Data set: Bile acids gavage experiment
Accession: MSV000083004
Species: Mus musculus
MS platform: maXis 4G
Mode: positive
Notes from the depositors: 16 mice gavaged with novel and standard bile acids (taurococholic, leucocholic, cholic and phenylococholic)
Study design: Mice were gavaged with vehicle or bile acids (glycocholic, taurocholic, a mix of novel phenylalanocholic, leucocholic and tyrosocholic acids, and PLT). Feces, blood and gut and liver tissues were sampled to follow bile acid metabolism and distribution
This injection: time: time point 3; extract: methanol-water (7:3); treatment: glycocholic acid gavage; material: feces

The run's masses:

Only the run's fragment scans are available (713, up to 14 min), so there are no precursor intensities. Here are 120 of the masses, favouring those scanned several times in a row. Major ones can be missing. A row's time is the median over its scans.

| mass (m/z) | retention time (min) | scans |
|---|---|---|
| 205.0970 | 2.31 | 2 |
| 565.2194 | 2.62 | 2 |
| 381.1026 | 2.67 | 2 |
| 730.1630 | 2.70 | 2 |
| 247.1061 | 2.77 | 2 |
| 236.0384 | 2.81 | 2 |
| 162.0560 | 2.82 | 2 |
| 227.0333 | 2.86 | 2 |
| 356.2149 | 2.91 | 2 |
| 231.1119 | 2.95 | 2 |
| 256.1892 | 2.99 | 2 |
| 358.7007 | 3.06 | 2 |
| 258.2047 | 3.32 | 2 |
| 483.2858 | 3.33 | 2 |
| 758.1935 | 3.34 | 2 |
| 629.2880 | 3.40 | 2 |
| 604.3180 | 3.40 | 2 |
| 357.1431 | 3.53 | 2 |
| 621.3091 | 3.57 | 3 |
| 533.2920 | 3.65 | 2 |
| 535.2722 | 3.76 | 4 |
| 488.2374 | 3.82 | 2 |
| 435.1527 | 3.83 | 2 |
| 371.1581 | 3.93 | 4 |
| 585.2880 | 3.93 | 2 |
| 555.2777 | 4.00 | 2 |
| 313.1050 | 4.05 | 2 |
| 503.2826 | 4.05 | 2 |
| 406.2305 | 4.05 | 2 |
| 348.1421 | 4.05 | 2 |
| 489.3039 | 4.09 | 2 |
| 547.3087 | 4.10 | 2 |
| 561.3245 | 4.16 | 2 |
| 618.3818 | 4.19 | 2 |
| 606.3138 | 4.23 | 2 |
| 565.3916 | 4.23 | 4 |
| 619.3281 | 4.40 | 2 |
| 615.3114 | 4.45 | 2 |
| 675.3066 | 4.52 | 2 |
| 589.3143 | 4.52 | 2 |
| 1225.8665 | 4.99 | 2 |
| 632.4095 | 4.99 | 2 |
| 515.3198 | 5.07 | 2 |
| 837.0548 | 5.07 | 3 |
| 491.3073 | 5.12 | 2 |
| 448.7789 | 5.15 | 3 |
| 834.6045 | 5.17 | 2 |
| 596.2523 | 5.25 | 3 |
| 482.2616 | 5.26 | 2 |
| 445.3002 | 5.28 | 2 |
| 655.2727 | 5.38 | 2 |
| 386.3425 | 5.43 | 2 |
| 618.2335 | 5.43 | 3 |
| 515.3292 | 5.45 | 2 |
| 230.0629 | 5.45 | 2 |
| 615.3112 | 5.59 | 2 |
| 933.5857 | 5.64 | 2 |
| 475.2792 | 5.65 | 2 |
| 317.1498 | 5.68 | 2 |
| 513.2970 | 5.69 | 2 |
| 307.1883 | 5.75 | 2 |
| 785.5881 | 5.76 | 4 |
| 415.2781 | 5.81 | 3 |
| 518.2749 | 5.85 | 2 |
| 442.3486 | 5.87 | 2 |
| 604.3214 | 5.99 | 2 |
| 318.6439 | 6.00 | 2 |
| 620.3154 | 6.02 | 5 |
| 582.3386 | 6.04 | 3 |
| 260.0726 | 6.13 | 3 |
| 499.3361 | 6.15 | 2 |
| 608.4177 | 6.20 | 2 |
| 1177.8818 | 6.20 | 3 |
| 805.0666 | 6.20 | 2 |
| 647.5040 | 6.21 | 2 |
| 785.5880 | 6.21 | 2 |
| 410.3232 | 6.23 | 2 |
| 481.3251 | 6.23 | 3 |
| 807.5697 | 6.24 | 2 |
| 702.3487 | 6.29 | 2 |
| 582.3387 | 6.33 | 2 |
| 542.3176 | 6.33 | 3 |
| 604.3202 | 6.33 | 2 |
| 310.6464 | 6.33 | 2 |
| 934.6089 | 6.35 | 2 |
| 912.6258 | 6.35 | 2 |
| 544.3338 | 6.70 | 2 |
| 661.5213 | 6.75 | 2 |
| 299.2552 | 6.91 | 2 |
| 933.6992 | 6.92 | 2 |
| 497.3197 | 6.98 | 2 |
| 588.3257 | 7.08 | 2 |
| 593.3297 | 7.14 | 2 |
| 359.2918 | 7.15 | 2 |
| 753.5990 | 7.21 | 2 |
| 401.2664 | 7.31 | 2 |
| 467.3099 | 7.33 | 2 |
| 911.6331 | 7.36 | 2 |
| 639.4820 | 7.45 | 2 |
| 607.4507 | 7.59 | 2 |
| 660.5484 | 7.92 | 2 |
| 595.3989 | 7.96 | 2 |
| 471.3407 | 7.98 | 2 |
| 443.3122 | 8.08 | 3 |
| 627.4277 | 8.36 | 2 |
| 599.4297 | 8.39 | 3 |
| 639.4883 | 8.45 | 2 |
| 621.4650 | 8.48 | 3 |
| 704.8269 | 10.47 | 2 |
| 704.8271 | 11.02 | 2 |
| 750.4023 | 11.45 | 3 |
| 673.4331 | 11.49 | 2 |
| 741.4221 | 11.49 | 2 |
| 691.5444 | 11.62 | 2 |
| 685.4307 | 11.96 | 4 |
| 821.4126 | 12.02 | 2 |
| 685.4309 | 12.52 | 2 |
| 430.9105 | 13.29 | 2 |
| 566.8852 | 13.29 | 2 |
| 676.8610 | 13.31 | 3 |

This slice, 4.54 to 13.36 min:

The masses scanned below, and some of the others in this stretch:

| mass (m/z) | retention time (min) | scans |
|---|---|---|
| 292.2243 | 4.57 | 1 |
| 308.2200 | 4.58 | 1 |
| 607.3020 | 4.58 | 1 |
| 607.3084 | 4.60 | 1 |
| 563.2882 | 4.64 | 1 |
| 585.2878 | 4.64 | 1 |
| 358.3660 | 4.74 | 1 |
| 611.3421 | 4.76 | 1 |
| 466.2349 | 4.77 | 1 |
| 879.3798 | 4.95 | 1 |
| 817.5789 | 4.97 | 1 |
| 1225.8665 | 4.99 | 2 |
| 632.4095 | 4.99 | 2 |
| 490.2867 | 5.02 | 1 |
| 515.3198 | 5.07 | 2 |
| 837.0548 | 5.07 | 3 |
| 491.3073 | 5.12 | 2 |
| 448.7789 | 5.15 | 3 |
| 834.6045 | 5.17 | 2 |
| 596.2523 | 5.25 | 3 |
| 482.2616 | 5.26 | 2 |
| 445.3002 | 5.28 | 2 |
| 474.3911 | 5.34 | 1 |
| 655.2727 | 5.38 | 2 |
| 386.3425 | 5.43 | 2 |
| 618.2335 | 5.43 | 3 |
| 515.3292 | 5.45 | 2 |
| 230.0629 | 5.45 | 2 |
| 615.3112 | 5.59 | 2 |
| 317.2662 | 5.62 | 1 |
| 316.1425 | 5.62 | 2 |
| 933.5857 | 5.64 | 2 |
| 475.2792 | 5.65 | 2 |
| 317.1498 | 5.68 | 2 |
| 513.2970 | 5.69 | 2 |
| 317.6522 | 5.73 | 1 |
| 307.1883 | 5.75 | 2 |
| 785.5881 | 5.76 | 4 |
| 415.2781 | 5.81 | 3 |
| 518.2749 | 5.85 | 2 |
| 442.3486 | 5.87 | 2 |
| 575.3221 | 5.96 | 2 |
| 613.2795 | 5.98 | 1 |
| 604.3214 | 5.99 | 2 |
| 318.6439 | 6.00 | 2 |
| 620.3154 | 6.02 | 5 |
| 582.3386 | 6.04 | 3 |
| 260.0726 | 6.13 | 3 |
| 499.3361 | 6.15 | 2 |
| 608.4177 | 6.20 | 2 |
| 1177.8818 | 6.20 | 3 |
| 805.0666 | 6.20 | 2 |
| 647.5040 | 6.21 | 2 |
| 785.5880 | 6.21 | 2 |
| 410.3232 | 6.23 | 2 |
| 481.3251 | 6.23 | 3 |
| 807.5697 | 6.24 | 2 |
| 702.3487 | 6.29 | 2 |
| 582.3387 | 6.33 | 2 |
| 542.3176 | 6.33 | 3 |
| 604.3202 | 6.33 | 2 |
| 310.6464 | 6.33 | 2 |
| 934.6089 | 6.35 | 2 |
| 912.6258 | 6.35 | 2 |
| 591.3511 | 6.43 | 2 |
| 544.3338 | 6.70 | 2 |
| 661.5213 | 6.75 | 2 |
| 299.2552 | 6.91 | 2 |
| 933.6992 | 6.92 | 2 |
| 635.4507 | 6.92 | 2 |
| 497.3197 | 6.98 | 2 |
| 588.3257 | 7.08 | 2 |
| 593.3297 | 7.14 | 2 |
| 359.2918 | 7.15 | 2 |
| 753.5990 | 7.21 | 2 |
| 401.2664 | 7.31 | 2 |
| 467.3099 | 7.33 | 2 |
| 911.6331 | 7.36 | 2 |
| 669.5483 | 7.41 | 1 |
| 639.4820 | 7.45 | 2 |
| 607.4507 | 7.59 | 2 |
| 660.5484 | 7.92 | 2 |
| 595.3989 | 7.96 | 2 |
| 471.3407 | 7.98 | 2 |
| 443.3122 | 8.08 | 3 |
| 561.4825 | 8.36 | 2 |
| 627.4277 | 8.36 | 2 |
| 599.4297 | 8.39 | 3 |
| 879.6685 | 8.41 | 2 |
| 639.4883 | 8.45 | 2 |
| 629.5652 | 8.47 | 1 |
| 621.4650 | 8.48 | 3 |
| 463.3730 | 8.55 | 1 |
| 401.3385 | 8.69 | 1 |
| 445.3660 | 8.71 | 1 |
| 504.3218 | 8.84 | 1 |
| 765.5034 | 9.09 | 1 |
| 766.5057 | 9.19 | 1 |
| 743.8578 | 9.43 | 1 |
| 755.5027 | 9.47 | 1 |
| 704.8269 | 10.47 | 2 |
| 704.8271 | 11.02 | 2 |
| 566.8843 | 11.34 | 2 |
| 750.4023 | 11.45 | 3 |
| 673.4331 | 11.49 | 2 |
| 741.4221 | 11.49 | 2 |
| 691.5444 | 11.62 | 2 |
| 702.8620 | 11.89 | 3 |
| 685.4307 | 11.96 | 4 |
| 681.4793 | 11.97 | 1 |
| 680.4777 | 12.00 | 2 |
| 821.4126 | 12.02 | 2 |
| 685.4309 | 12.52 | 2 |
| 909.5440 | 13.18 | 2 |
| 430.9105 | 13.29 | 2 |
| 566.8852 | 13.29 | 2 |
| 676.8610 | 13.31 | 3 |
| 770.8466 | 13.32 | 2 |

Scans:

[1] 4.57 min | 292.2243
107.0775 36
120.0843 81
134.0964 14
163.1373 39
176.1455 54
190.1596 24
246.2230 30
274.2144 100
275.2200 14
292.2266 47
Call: Ion formula probably C18H30NO2+. This scan alone may not settle the call. Some main peaks are unassigned, so the spectrum may be mixed.

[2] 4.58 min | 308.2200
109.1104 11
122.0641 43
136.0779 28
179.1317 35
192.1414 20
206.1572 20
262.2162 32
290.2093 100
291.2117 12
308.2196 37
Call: Ion C18H30NO3+, likely [M+H]+ of C18H29NO3; structure open.

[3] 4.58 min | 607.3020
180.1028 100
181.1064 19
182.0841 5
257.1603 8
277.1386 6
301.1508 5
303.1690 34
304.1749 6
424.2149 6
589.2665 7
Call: Ion formula probably C30H48NaO11+. Another ion of the same compound would help confirm this. Some main peaks are unassigned, so the spectrum may be mixed.

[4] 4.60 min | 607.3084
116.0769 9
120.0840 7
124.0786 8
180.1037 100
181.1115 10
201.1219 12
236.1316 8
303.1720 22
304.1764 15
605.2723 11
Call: Ion formula probably C33H43N4O7+. This scan alone may not settle the call. Some main peaks are unassigned, so the spectrum may be mixed.

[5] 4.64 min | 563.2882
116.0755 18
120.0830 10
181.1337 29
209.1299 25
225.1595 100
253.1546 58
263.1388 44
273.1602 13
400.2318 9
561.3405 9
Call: Ion formula probably C28H43N4O6S+. (p = 0.53).
Peaks:
- 181.1337 C10H17N2O+
- 209.1299 C11H17N2O2+
- 225.1595 C12H21N2O2+
- 253.1546 C13H21N2O3+
- 263.1388 C14H19N2O3+
- 273.1602 C16H21N2O2+
- 400.2318 C24H34NO2S+ (loss of C4H9N3O4)

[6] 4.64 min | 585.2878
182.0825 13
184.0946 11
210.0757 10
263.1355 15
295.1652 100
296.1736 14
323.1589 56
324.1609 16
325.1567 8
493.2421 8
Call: Ion C30H41N4O8+, likely [M+H]+ of C30H40N4O8; structure open. This scan alone may not settle the call. (p = 0.71).
Peaks:
- 182.0825 C9H12NO3+
- 184.0946 C7H12N4O2+•
- 210.0757 C10H12NO4+
- 263.1355 C9H19N4O5+
- 295.1652 C15H23N2O4+
- 296.1736 C15H24N2O4+•
- 325.1567 C19H21N2O3+

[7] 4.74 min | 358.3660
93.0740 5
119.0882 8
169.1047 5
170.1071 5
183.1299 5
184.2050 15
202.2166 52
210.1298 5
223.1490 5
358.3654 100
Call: Ion formula probably C22H48NO2+. (p = 0.89).
Peaks:
- 184.2050 C12H26N+ (loss of C10H22O2)
- 202.2166 C12H28NO+ (loss of C10H20O)
- 358.3654 C22H48NO2+ precursor

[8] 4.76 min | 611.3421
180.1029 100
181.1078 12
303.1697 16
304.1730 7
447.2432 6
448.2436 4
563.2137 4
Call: Ion C33H47N4O7+, likely [M+H]+ of C33H46N4O7; structure open. (p = 0.81).
Peaks:
- 180.1029 C10H14NO2+
- 303.1697 C17H23N2O3+
- 448.2436 C23H34N3O6+ (loss of C10H13NO)

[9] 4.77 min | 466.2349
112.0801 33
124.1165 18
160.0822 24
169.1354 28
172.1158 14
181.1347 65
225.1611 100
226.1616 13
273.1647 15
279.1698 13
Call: Ion C23H36N3O5S+, likely [M+H]+ of C23H35N3O5S; structure open. (p = 0.89).
Peaks:
- 172.1158 C9H18NS+
- 181.1347 C10H17N2O+
- 225.1611 C12H21N2O2+
- 279.1698 C15H23N2O3+ (loss of C8H13NO2S)

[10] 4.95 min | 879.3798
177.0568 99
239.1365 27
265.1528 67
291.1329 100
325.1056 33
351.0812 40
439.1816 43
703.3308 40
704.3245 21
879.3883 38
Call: Ion C48H55N4O12+, likely [M+H]+ of C48H54N4O12; structure open. (p = 0.79).
Possible structures for C48H54N4O12 [M+H]+ (probability):
- COc1cc(C=CC(=O)NCCCCNC(=O)C=Cc2cc(OC)c3c(c2)C(C(=O)NCCCCNC(=O)C=Cc2ccc(O)c(OC)c2)C(c2ccc(O)c(OC)c2)O3)ccc1O (in silico) 12%
- something else 88%
Peaks:
- 177.0568 C13H7N+•
- 291.1329 C15H19N2O4+
- 879.3883 C48H55N4O12+ precursor

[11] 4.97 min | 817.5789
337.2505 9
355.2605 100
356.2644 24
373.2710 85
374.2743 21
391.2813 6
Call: Composition C48H81O10+; not identified further. This scan alone may not settle the call.

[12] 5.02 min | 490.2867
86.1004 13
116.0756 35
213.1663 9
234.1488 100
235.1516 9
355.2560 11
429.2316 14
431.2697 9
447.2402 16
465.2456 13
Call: Ion formula probably C26H40N3O6+. This scan alone may not settle the call. (p = 0.80).
Peaks:
- 234.1488 C14H20NO2+
- 447.2402 C23H33N3O6+•

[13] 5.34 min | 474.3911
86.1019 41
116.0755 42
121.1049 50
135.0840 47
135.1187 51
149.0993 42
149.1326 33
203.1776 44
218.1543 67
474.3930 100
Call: Composition C30H52NO3+; not identified further. Some main peaks are unassigned, so the spectrum may be mixed.

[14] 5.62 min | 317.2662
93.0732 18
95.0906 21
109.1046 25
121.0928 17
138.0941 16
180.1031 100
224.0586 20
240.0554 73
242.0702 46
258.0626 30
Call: Ion formula probably C18H37O4+. Another ion of the same compound would help confirm this. Some main peaks are unassigned, so the spectrum may be mixed.

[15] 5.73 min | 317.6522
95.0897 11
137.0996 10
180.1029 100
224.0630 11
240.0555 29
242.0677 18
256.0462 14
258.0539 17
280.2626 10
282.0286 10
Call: Not annotated.

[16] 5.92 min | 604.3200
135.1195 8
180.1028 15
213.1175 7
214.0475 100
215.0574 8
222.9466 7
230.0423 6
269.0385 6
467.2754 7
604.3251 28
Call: Ion C34H47NNaO7+, likely [M+Na]+ of C34H47NO7; structure open. Another ion of the same compound would help confirm this. (p = 0.88).
Peaks:
- 180.1028 C10H14NO2+
- 214.0475 C10H9NNaO3+
- 230.0423 C10H9NNaO4+
- 467.2754 C27H40NaO5+ (loss of C7H7NO2)
- 604.3251 C34H47NNaO7+ precursor

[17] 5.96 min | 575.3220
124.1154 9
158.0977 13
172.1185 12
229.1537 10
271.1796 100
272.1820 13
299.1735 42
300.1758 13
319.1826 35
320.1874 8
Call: Small ions: 172.1185 C6H14N5O+, 158.0977 C11H12N+.

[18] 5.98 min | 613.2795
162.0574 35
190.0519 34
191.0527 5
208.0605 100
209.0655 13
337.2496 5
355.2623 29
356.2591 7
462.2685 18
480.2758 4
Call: [M+NH4]+ of C26H45NO10S2; a weak lead is 3-Sulfocholyltaurine, CC(CCC(=O)NCCS(=O)(=O)O)C1CCC2C3C(O)CC4CC(OS(=O)(=O)O)CCC4(C)C3CC(O)C12C or something close to it. (p = 0.52). Class: Steroids and steroid derivatives. This scan alone may not settle the call.
Possible structures for C26H45NO10S2 [M+NH4]+ (probability):
- 3-Sulfocholyltaurine, CC(CCC(=O)NCCS(=O)(=O)O)C1CCC2C3C(O)CC4CC(OS(=O)(=O)O)CCC4(C)C3CC(O)C12C 25%
- CC(CCC(=O)NCCS(=O)(=O)O)C1CCC2C3C(OS(=O)(=O)O)CC4CC(O)CCC4(C)C3CC(O)C12C 12%
- CC(CCC(=O)NCCS(=O)(=O)O)C1CCC2C3C(O)CC4CC(O)CCC4(C)C3CC(OS(=O)(=O)O)C12C (in silico) 3%
- something else 60%
Peaks:
- 162.0574 C6H12NO2S+
- 208.0605 C10H10NO4+
- 337.2496 C19H33N2O3+
- 356.2591 C23H34NO2+

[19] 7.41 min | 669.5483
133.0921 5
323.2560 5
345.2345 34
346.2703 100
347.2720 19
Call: Ion formula probably C40H74N2NaO4+. This scan alone may not settle the call. (p = 0.84).
Peaks:
- 346.2703 C20H37NNaO2+

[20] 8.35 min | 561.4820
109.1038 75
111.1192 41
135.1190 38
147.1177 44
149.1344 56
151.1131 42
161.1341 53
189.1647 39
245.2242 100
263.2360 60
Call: Composition C36H65O4+; not identified further. This scan alone may not settle the call. Some main peaks are unassigned, so the spectrum may be mixed.

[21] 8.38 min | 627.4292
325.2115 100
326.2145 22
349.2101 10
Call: Ranked ion formulas (unconfirmed): C32H59N4O8+ 0.09.

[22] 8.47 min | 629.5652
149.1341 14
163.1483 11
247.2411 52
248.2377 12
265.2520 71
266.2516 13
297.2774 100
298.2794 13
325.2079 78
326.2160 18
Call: Small ions: 163.1483 C12H19+.

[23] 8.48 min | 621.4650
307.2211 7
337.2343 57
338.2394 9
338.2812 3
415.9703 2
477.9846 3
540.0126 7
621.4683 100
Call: Ion formula probably C35H66NaO7+. This scan alone may not settle the call. (p = 0.77).
Peaks:
- 337.2343 C18H34NaO4+
- 621.4683 C35H66NaO7+ precursor

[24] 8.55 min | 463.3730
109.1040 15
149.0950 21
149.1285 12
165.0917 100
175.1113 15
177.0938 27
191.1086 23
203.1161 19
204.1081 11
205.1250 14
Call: Ion formula probably C29H51O4+.

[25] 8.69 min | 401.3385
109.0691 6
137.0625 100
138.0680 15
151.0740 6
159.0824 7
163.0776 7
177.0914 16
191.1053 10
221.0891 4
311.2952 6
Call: Ion formula probably C27H45O2+. This scan alone may not settle the call. Some main peaks are unassigned, so the spectrum may be mixed.

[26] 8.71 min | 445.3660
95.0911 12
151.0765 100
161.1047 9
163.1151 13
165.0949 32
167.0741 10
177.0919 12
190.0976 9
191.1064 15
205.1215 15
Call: Ion formula probably C29H49O3+. (p = 0.55).
Possible structures for C29H48O3 [M+H]+ (probability):
- CC(=CC(=O)c1c(C)c(O)c(C)c(C)c1O)CCCC(C)CCCC(C)CCCC(C)C 14%
- Cc1c(C)c2c(c(C)c1O)C(=O)CC(C)(CCCC(C)CCCC(C)CCCC(C)C)O2 5%
- 6-methoxy-2,5,7,8-tetramethyl-2-pentadecyl-3H-chromen-4-one, CCCCCCCCCCCCCCCC1(C)CC(=O)c2c(C)c(OC)c(C)c(C)c2O1 3%
- something else 78%
Peaks:
- 151.0765 C9H11O2+
- 177.0919 C11H13O2+
- 191.1064 C12H15O2+
- 205.1215 C13H17O2+

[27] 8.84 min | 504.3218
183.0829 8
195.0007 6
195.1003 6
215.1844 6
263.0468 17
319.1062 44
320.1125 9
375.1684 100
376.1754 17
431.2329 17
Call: Ion formula probably C31H42N3O3+. This scan alone may not settle the call. (p = 0.73).
Peaks:
- 319.1062 C19H15N2O3+ (loss of C12H27N)
- 375.1684 C23H23N2O3+ (loss of C8H19N)
- 431.2329 C27H31N2O3+ (loss of C4H11N)

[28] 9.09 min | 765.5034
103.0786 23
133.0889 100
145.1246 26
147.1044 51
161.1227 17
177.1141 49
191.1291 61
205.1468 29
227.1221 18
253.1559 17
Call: Ion formula probably C43H74O9P+. Another ion of the same compound would help confirm this. Some main peaks are unassigned, so the spectrum may be mixed.

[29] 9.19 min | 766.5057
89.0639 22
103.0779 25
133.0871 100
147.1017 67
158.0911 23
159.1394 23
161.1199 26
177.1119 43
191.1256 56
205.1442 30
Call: Small ions: 159.1394 C9H19O2+.

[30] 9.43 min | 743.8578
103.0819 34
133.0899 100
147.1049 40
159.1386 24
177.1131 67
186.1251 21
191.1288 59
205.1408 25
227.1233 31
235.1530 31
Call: Not annotated.

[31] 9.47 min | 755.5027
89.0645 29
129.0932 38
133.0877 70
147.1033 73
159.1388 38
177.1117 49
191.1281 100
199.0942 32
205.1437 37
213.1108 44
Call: Small ions: 159.1388 C9H19O2+.

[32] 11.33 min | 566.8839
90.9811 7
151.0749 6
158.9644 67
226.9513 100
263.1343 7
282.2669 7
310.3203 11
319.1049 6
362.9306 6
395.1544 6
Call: Likely salt cluster ion. (p = 0.80)

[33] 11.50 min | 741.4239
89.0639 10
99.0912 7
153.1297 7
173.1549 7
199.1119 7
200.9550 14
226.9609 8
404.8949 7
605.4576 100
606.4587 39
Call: Small ions: 173.1549 C10H21O2+, 99.0912 C5H11N2+.

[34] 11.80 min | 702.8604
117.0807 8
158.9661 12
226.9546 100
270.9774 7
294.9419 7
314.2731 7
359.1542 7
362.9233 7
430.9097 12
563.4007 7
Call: Likely salt cluster ion. (p = 0.82)

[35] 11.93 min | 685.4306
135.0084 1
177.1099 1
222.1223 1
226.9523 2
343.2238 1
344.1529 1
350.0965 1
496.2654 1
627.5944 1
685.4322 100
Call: Ion formula probably C42H63NaO4P+. Another ion of the same compound would help confirm this.

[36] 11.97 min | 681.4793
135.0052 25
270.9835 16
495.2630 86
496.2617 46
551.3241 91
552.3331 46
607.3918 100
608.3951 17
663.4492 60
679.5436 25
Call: Ion formula probably C42H67NO4P+. The selected precursor is its M+1 isotope peak.

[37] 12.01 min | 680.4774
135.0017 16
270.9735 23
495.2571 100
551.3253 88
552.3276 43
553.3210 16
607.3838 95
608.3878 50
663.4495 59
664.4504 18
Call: Ion formula probably C42H67NO4P+.

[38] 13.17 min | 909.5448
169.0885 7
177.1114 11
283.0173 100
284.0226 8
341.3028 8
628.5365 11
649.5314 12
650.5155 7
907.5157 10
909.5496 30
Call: Likely the lipid PI 38:4 (C47H83O13P, [M+Na]+). (p = 0.73)

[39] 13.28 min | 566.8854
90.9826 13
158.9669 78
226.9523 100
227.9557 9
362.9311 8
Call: Likely salt cluster ion. (p = 0.80)

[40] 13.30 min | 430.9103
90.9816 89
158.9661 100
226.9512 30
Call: Likely salt cluster ion. (p = 0.80)

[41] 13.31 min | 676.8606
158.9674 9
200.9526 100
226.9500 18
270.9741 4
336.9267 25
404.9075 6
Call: Likely inorganic or metal-containing ion. (p = 0.80)

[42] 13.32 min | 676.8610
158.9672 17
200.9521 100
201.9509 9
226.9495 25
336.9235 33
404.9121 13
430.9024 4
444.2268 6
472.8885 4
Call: Likely inorganic or metal-containing ion. (p = 0.80)

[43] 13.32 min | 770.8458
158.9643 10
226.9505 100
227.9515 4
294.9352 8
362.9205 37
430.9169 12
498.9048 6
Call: Likely salt cluster ion. This scan alone may not settle the call. (p = 0.88)

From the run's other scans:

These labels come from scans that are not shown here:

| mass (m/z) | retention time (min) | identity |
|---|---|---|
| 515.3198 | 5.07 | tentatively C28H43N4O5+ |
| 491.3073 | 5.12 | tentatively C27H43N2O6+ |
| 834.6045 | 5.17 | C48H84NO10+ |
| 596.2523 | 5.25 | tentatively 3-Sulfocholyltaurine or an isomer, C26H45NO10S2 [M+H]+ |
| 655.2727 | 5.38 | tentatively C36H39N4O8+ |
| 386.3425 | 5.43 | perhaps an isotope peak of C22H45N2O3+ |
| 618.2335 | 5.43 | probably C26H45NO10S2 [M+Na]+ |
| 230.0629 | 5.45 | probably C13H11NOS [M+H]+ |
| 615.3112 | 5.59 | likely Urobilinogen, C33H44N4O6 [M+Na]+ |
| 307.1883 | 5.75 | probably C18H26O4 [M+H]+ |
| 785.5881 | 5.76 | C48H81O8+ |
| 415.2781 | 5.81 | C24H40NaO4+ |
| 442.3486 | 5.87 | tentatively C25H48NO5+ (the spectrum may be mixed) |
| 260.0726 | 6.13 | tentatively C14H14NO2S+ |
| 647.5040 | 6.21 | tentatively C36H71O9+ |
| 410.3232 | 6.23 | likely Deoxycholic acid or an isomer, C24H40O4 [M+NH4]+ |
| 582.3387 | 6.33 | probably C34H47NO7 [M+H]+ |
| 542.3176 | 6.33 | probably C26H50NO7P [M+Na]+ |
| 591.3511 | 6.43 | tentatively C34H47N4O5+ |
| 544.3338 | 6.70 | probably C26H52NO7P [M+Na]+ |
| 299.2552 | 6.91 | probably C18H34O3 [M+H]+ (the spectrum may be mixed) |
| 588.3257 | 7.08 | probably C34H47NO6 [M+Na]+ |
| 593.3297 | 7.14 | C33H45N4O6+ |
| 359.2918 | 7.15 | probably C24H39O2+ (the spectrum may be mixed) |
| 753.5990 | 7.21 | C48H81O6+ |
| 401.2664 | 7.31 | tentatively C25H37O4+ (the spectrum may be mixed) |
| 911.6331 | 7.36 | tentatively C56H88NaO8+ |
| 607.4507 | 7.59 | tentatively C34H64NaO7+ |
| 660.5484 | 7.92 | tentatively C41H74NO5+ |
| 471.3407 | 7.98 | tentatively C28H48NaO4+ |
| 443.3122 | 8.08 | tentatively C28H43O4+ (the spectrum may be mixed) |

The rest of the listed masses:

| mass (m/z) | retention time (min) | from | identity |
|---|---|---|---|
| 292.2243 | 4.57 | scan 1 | tentatively C18H30NO2+ (the spectrum may be mixed) |
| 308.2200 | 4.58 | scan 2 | probably C18H29NO3 [M+H]+ |
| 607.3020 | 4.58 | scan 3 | tentatively C30H48NaO11+ (the spectrum may be mixed) |
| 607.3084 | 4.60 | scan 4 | tentatively C33H43N4O7+ (the spectrum may be mixed) |
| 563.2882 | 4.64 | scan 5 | tentatively C28H43N4O6S+ |
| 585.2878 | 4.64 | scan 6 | probably C30H40N4O8 [M+H]+ |
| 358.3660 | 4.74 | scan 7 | tentatively C22H48NO2+ |
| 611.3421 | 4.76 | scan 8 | probably C33H46N4O7 [M+H]+ |
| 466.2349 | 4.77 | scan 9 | probably C23H35N3O5S [M+H]+ |
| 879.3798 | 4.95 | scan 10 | probably C48H54N4O12 [M+H]+ |
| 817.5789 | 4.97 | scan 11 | probably C48H81O10+ |
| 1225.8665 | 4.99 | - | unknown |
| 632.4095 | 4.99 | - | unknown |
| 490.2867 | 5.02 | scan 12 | tentatively C26H40N3O6+ |
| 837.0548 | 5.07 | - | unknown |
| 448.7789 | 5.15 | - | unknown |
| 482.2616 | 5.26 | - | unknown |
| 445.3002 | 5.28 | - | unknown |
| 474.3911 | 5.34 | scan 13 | probably C30H52NO3+ (the spectrum may be mixed) |
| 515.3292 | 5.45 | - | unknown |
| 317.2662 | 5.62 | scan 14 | tentatively C18H37O4+ (the spectrum may be mixed) |
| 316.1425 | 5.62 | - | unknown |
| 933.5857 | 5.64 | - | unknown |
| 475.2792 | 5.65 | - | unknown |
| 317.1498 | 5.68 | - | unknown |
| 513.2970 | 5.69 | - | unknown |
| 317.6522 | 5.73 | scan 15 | unknown |
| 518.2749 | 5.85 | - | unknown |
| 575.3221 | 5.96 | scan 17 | unknown |
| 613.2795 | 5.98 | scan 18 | tentatively 3-Sulfocholyltaurine or an isomer, C26H45NO10S2 [M+NH4]+ |
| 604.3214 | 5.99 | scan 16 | probably C34H47NO7 [M+Na]+ |
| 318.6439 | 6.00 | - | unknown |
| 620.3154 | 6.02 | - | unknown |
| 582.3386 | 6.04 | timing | probably [M+H]+ of the molecule that gives 604.3214 (C34H47NO7) |
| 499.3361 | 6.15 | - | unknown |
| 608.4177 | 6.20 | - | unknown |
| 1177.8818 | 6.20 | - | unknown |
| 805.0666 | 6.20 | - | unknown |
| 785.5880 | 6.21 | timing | probably [2M+H]+ of the molecule that gives 410.3232 (likely Deoxycholic acid or an isomer) |
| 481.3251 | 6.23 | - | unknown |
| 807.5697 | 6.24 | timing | probably [2M+Na]+ of the molecule that gives 410.3232 (likely Deoxycholic acid or an isomer) |
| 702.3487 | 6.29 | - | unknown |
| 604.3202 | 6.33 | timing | probably [M+Na]+ of the molecule that gives 582.3387 (C34H47NO7) |
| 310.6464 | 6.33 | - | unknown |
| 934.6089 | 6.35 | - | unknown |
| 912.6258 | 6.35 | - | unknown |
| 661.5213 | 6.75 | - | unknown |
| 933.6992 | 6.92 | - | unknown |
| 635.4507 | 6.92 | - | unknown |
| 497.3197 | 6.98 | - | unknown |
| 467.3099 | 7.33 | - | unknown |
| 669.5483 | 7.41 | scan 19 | tentatively C40H74N2NaO4+ |
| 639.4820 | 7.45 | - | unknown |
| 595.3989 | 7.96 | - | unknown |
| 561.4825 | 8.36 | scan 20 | probably C36H65O4+ (the spectrum may be mixed) |
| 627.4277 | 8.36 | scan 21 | unknown |
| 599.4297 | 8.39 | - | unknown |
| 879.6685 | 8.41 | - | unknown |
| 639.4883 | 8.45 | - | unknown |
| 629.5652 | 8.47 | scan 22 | unknown |
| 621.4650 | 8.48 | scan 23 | tentatively C35H66NaO7+ |
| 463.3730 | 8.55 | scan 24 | tentatively C29H51O4+ |
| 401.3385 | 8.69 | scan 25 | tentatively C27H45O2+ (the spectrum may be mixed) |
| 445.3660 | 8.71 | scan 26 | tentatively C29H49O3+ |
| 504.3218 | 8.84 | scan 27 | tentatively C31H42N3O3+ |
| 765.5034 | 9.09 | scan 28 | tentatively C43H74O9P+ (the spectrum may be mixed) |
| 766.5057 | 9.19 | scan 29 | unknown |
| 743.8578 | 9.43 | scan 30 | unknown |
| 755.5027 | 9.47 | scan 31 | unknown |
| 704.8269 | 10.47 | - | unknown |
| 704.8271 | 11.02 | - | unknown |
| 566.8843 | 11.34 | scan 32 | probably a salt cluster ion |
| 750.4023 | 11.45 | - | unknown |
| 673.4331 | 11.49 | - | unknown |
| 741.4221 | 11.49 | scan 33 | unknown |
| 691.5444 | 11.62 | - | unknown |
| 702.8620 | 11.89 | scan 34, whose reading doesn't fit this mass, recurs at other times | unknown (perhaps background, or a peak's tail) |
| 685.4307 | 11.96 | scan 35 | tentatively C42H63NaO4P+ |
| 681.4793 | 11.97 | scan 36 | perhaps an isotope peak of C42H67NO4P+ |
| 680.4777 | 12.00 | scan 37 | tentatively C42H67NO4P+ |
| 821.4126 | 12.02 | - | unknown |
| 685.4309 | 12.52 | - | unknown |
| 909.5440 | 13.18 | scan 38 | likely PI 38:4, C47H83O13P [M+Na]+ |
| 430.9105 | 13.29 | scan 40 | probably a salt cluster ion |
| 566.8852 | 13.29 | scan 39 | probably a salt cluster ion |
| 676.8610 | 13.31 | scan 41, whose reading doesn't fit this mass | unknown |
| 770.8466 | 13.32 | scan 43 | probably a salt cluster ion |

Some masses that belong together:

- At 5.99 min, 2 masses probably come from one molecule, C34H47NO7: 604.3214 [M+Na]+ and 582.3386 [M+H]+.
- At 6.23 min, 3 masses probably come from one molecule, likely Deoxycholic acid or an isomer (C24H40O4): 410.3232 [M+NH4]+, 785.5880 [2M+H]+ and 807.5697 [2M+Na]+.
- At 6.33 min, 2 masses probably come from one molecule, C34H47NO7: 582.3387 [M+H]+ and 604.3202 [M+Na]+.